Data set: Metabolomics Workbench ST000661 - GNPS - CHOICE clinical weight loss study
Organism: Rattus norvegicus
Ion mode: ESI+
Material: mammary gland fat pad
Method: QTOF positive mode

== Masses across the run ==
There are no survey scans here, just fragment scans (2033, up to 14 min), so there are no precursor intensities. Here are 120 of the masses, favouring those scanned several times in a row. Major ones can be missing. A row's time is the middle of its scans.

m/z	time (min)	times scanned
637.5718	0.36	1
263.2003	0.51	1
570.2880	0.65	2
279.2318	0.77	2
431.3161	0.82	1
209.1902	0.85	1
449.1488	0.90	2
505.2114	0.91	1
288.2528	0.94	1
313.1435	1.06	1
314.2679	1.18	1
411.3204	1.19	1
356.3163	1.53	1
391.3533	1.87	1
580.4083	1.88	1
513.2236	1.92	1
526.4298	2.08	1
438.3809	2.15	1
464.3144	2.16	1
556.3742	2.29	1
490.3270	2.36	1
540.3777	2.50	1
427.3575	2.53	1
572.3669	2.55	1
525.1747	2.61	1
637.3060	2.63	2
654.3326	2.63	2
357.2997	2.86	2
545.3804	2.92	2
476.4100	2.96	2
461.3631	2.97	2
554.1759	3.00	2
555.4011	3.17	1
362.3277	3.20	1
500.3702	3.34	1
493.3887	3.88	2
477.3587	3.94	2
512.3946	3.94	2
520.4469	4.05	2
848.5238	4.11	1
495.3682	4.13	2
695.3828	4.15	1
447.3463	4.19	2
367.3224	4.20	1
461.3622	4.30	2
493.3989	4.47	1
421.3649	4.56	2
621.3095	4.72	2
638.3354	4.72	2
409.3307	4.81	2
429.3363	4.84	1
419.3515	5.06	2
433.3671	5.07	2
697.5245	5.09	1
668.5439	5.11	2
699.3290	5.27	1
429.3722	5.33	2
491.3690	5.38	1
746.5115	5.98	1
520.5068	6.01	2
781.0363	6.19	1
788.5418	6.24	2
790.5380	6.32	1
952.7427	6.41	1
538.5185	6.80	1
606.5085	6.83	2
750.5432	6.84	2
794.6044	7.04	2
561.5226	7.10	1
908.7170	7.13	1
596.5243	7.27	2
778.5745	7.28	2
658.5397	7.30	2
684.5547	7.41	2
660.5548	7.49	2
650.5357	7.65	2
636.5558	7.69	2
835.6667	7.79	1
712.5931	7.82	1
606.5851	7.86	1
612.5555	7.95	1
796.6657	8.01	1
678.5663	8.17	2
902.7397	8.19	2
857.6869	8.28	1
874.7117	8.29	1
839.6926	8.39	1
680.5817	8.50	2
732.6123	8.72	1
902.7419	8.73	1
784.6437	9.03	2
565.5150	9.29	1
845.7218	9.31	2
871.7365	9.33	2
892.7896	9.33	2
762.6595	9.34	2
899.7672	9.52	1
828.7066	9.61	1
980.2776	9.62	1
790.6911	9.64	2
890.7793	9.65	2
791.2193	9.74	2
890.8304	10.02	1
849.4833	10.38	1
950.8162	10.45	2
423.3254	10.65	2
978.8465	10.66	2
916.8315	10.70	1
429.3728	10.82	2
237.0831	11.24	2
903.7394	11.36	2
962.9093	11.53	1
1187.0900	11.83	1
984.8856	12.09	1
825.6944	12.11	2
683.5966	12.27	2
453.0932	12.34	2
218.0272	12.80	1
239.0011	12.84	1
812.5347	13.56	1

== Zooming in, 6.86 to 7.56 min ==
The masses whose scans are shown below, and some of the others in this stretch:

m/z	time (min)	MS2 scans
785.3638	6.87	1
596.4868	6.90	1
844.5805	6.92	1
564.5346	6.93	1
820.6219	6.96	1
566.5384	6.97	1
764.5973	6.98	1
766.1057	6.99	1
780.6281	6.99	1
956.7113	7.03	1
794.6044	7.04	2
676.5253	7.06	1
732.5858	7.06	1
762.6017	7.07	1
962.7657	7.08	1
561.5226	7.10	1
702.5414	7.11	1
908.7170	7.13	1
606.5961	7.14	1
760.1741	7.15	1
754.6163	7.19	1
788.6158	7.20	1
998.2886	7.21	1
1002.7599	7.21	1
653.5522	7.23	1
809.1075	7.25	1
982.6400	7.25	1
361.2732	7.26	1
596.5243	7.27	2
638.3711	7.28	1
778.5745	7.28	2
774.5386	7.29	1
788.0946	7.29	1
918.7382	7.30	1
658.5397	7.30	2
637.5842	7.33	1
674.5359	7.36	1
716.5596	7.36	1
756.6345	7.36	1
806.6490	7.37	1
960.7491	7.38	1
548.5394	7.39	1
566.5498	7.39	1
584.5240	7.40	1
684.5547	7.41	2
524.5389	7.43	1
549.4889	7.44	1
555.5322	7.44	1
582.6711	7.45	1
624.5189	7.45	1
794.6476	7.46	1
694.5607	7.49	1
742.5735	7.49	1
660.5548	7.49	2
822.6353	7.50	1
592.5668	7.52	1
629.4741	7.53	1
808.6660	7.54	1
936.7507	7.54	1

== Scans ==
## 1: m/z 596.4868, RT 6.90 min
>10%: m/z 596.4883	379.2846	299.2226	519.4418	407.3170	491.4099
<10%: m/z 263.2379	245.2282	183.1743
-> Ion formula probably C35H66NO6+.
Peak assignments:
596.4883 = C35H66NO6+ precursor
519.4418 = C33H59O4+ loss of C2H7NO2
491.4099 = C31H55O4+
407.3170 = C25H43O4+
379.2846 = C23H39O4+
299.2226 = C17H31O4+
263.2379 = C18H31O+

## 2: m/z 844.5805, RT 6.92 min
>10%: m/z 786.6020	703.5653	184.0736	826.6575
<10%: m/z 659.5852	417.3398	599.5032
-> Ion formula probably C49H83NO8P+.

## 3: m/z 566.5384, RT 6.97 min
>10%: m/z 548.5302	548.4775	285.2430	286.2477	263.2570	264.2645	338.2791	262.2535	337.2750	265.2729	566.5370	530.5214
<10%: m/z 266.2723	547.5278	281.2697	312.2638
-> Precursor loses H2O to 548.5302, 2 H2O to 530.5214. No formula scored well. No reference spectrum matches.

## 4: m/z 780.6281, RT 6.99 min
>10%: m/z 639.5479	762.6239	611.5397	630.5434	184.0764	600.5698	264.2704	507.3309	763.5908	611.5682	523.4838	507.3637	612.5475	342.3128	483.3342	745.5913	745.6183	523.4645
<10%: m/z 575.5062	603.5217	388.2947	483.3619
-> Precursor loses H2O to 762.6239, H2O + NH3 to 745.5913, C6H12O6 to 600.5698. No formula scored well. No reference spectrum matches.

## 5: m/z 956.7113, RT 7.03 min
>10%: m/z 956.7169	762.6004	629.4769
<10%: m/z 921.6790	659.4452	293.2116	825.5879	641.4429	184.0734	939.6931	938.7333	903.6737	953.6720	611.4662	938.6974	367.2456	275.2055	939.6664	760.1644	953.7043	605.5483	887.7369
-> Precursor loses NH3 to 939.6931, H2O + NH3 to 921.6790. No formula scored well. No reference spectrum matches.

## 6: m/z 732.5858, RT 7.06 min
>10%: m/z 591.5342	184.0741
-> C41H83NO7P+; most likely C41H82NO7P as [M+H]+. No structure assigned.
Peak assignments:
591.5342 = C38H71O4+
184.0741 = C5H15NO4P+

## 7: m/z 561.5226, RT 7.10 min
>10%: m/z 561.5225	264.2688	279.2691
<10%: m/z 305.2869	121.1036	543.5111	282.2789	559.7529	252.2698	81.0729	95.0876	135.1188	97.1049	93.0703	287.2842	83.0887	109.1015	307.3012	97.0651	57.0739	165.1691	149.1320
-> Fragments with one fitting formula: 109.1015 C8H13+, 93.0703 C7H9+. Ranked ion formulas (unconfirmed): C32H69N2O5+, score 0.30. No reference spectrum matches.

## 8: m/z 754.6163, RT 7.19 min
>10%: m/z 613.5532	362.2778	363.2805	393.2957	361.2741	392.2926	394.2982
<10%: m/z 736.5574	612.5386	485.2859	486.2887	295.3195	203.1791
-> C44H84NO8+; most likely C44H83NO8 as [M+H]+. No structure assigned.
Peak assignments:
613.5532 = C41H73O3+
394.2982 = C23H40NO4+
392.2926 = C24H40O4+•
361.2741 = C23H37O3+

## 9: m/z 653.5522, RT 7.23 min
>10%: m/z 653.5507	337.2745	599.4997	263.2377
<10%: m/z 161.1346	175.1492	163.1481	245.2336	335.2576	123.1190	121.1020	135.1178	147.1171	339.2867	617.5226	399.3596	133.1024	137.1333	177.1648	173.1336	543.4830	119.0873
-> Ion formula probably C43H73O4+.
Peak assignments:
653.5507 = C43H73O4+ precursor
337.2745 = C21H37O3+
335.2576 = C21H35O3+
263.2377 = C18H31O+
177.1648 = C13H21+
175.1492 = C13H19+
163.1481 = C12H19+
147.1171 = C11H15+
137.1333 = C10H17+
135.1178 = C10H15+
133.1024 = C10H13+
121.1020 = C9H13+

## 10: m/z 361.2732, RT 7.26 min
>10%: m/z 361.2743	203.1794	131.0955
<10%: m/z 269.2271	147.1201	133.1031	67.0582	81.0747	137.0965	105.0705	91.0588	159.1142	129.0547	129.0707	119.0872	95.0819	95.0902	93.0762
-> C23H37O3+; most likely C23H36O3 as [M+H]+. No structure assigned.

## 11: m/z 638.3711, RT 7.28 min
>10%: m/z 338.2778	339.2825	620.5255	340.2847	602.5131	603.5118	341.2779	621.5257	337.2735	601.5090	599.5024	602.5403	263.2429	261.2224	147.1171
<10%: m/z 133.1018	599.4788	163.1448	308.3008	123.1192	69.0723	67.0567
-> Fragments with one fitting formula: 147.1171 C11H15+, 133.1018 C10H13+. No formula scored well. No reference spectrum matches.

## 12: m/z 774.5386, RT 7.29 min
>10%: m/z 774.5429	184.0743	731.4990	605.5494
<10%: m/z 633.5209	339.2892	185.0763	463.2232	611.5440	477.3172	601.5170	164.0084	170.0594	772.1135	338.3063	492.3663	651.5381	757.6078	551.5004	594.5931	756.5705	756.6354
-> Ion formula probably C43H78NNaO7P+.
Peak assignments:
774.5429 = C43H78NNaO7P+ precursor
731.4990 = C41H73NaO7P+ loss of C2H5N
633.5209 = C41H70NaO3+
611.5440 = C41H71O3+
463.2232 = C23H37NaO6P+
338.3063 = C21H40NO2+
164.0084 = C2H8NNaO4P+

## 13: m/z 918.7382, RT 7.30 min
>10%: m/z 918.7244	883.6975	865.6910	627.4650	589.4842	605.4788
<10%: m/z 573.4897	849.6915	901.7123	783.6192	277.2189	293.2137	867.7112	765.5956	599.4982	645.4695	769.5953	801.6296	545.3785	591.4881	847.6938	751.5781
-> Ion formula probably C55H100NO9+.
Peak assignments:
901.7123 = C55H97O9+ loss of NH3
865.6910 = C55H93O7+ loss of 2 H2O + NH3
849.6915 = C54H91NO6+•
783.6192 = C45H85NO9+•
751.5781 = C44H79O9+
605.4788 = C37H65O6+
589.4842 = C37H65O5+
573.4897 = C37H65O4+
293.2137 = C18H29O3+

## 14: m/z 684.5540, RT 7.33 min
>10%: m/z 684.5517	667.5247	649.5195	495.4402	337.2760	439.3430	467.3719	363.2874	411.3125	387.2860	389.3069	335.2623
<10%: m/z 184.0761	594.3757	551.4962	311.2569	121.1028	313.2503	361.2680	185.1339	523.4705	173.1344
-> Precursor loses H2O + NH3 to 649.5195. No formula scored well. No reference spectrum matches.

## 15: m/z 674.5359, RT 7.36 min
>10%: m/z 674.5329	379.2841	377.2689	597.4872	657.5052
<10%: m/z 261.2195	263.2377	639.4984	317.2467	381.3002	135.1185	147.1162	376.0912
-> Ion formula probably C41H72NO6+.
Peak assignments:
674.5329 = C41H72NO6+ precursor
639.4984 = C41H67O5+ loss of H2O + NH3
597.4872 = C39H65O4+ loss of C2H7NO2
381.3002 = C23H41O4+
379.2841 = C23H39O4+
377.2689 = C23H37O4+
317.2467 = C21H33O2+
263.2377 = C18H31O+

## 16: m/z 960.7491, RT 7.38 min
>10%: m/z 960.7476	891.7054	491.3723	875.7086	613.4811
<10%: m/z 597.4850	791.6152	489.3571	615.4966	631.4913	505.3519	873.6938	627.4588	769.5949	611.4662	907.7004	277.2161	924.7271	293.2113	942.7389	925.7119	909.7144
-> Precursor loses H2O to 942.7389, H2O + NH3 to 925.7119. No formula scored well. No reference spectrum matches.

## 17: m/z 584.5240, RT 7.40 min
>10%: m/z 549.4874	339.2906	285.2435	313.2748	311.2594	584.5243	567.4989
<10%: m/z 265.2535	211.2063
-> [M+NH4]+ of DG 32:1, C35H66O5 (rule-based lipid annotation).
Peak assignments:
584.5243 = C35H70NO5+ precursor
567.4989 = C35H67O5+ loss of NH3
549.4874 = C35H65O4+ loss of H2O + NH3
339.2906 = C21H39O3+
313.2748 = C19H37O3+
311.2594 = C19H35O3+
285.2435 = C17H33O3+

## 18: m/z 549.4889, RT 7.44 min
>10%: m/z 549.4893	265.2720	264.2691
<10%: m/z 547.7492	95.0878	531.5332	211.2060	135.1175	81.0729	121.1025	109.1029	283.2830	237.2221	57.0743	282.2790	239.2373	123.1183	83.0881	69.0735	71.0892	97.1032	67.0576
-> Appears at about the same time as scan 17, and the two masses fit one molecule, C35H66O5, as [M+NH4]+ there and [M+H-H2O]+ here. That would make the ion C35H65O4+.

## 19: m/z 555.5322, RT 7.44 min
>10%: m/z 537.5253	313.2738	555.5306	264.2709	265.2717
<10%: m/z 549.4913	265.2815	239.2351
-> Precursor loses H2O to 537.5253. Ranked ion formulas (unconfirmed): C35H71O4+, score 0.96. Top candidate: [M+H]+ of C35H70O4. Assuming C35H71O4+: fragments: 537.5253 C35H69O3+, 313.2738 C19H37O3+. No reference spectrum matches.

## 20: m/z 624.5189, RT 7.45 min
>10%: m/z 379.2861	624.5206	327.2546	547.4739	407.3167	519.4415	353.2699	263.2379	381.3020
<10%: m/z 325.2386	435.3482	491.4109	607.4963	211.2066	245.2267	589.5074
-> C37H70NO6+; most likely C37H66O6 as [M+NH4]+. No structure assigned.
Peak assignments:
624.5206 = C37H70NO6+ precursor
547.4739 = C35H63O4+ loss of C2H7NO2
519.4415 = C33H59O4+
491.4109 = C31H55O4+
435.3482 = C27H47O4+
407.3167 = C25H43O4+
381.3020 = C23H41O4+
379.2861 = C23H39O4+
353.2699 = C21H37O4+
327.2546 = C19H35O4+
325.2386 = C19H33O4+
263.2379 = C18H31O+

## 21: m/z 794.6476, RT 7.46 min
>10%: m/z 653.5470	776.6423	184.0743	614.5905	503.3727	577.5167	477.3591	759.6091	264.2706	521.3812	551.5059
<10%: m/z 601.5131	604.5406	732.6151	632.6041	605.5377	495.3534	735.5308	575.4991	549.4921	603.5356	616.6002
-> Precursor loses H2O to 776.6423, C6H12O6 to 614.5905. No formula scored well. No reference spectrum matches.

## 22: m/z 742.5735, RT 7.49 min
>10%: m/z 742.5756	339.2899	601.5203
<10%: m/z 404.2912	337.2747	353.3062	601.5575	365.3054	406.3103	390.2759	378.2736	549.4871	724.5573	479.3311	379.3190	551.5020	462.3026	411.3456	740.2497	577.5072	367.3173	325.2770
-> C42H81NO7P+; most likely C42H80NO7P as [M+H]+. No structure assigned.
Peak assignments:
742.5756 = C42H81NO7P+ precursor
601.5575 = C40H73O3+
601.5203 = C39H69O4+
551.5020 = C35H67O4+
549.4871 = C35H65O4+
411.3456 = C25H47O4+
404.2912 = C21H43NO4P+
390.2759 = C20H41NO4P+
365.3054 = C23H41O3+
353.3062 = C22H41O3+
339.2899 = C21H39O3+
337.2747 = C21H37O3+

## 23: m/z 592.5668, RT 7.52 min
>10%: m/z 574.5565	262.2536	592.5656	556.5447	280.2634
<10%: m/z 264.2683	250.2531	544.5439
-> A weak lead: Cer 38:2;O2, C38H73NO3, [M+H]+.
Peak assignments:
592.5656 = C38H74NO3+ precursor
574.5565 = C38H72NO2+ loss of H2O
556.5447 = C38H70NO+ loss of 2 H2O
280.2634 = C18H34NO+
264.2683 = C18H34N+
262.2536 = C18H32N+
250.2531 = C17H32N+

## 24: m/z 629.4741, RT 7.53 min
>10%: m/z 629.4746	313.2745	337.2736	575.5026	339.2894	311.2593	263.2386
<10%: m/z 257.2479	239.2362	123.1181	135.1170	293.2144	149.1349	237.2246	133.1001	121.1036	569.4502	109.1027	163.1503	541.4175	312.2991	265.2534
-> Appears at about the same time as scan 20, and the two masses fit one molecule, C37H66O6, as [M+NH4]+ there and [M+Na]+ here. The ion is then C37H66NaO6+.
Peak assignments:
629.4746 = C37H66NaO6+ precursor
313.2745 = C19H37O3+
311.2593 = C19H35O3+
265.2534 = C18H33O+
263.2386 = C18H31O+
257.2479 = C16H33O2+
239.2362 = C16H31O+
135.1170 = C10H15+
123.1181 = C9H15+

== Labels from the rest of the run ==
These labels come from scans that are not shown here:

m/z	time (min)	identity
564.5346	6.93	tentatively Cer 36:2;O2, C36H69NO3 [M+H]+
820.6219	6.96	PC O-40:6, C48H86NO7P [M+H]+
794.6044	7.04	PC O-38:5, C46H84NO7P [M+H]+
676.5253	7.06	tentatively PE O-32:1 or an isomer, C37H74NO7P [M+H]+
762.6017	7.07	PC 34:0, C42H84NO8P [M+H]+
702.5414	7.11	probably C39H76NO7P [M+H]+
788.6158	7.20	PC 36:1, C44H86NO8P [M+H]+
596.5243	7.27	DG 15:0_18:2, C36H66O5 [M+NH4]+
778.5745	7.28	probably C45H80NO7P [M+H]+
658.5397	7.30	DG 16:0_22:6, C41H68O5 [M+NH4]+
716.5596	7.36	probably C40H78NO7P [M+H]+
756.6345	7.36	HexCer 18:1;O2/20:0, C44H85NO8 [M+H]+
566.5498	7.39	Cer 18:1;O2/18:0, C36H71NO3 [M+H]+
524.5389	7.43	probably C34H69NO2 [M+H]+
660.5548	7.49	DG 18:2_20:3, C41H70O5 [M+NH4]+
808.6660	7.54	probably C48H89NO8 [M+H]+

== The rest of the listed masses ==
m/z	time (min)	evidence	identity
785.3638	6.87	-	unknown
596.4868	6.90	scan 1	tentatively C35H66NO6+
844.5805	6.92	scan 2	tentatively C49H83NO8P+
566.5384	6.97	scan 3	unknown
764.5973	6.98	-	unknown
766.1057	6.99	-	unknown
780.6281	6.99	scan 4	unknown
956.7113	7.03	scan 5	unknown
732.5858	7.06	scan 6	probably C41H82NO7P [M+H]+
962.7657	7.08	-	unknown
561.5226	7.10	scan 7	unknown
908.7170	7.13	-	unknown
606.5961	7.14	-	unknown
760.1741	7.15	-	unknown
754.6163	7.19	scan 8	probably C44H83NO8 [M+H]+
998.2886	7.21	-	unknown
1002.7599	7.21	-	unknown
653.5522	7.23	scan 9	tentatively C43H73O4+
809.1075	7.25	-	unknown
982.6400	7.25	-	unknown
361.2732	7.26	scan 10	probably C23H36O3 [M+H]+
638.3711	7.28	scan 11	unknown
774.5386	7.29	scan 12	tentatively C43H78NNaO7P+
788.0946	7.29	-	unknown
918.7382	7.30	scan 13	tentatively C55H100NO9+
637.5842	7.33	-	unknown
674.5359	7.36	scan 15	tentatively C41H72NO6+
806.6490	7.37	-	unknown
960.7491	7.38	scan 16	unknown
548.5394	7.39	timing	probably [M+H-H2O]+ of the molecule that gives 566.5498 (Cer 18:1;O2/18:0)
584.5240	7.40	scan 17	DG 32:1, C35H66O5 [M+NH4]+
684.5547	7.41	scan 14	unknown
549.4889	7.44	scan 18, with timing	probably [M+H-H2O]+ of the molecule that gives 584.5240 (DG 32:1)
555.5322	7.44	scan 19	unknown
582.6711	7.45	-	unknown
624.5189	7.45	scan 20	probably C37H66O6 [M+NH4]+
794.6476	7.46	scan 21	unknown
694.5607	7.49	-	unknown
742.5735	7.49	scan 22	probably C42H80NO7P [M+H]+
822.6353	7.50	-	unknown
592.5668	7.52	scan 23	tentatively Cer 38:2;O2, C38H73NO3 [M+H]+
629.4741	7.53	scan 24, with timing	probably [M+Na]+ of the molecule that gives 624.5189 (C37H66O6)
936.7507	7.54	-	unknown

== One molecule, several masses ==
- At 7.39 min, 2 masses probably come from one molecule, Cer 18:1;O2/18:0 (C36H71NO3): 566.5498 [M+H]+ and 548.5394 [M+H-H2O]+.
- At 7.40 min, 2 masses probably come from one molecule, DG 32:1 (C35H66O5): 584.5240 [M+NH4]+ and 549.4889 [M+H-H2O]+.
- At 7.45 min, 2 masses probably come from one molecule, C37H66O6: 624.5189 [M+NH4]+ and 629.4741 [M+Na]+.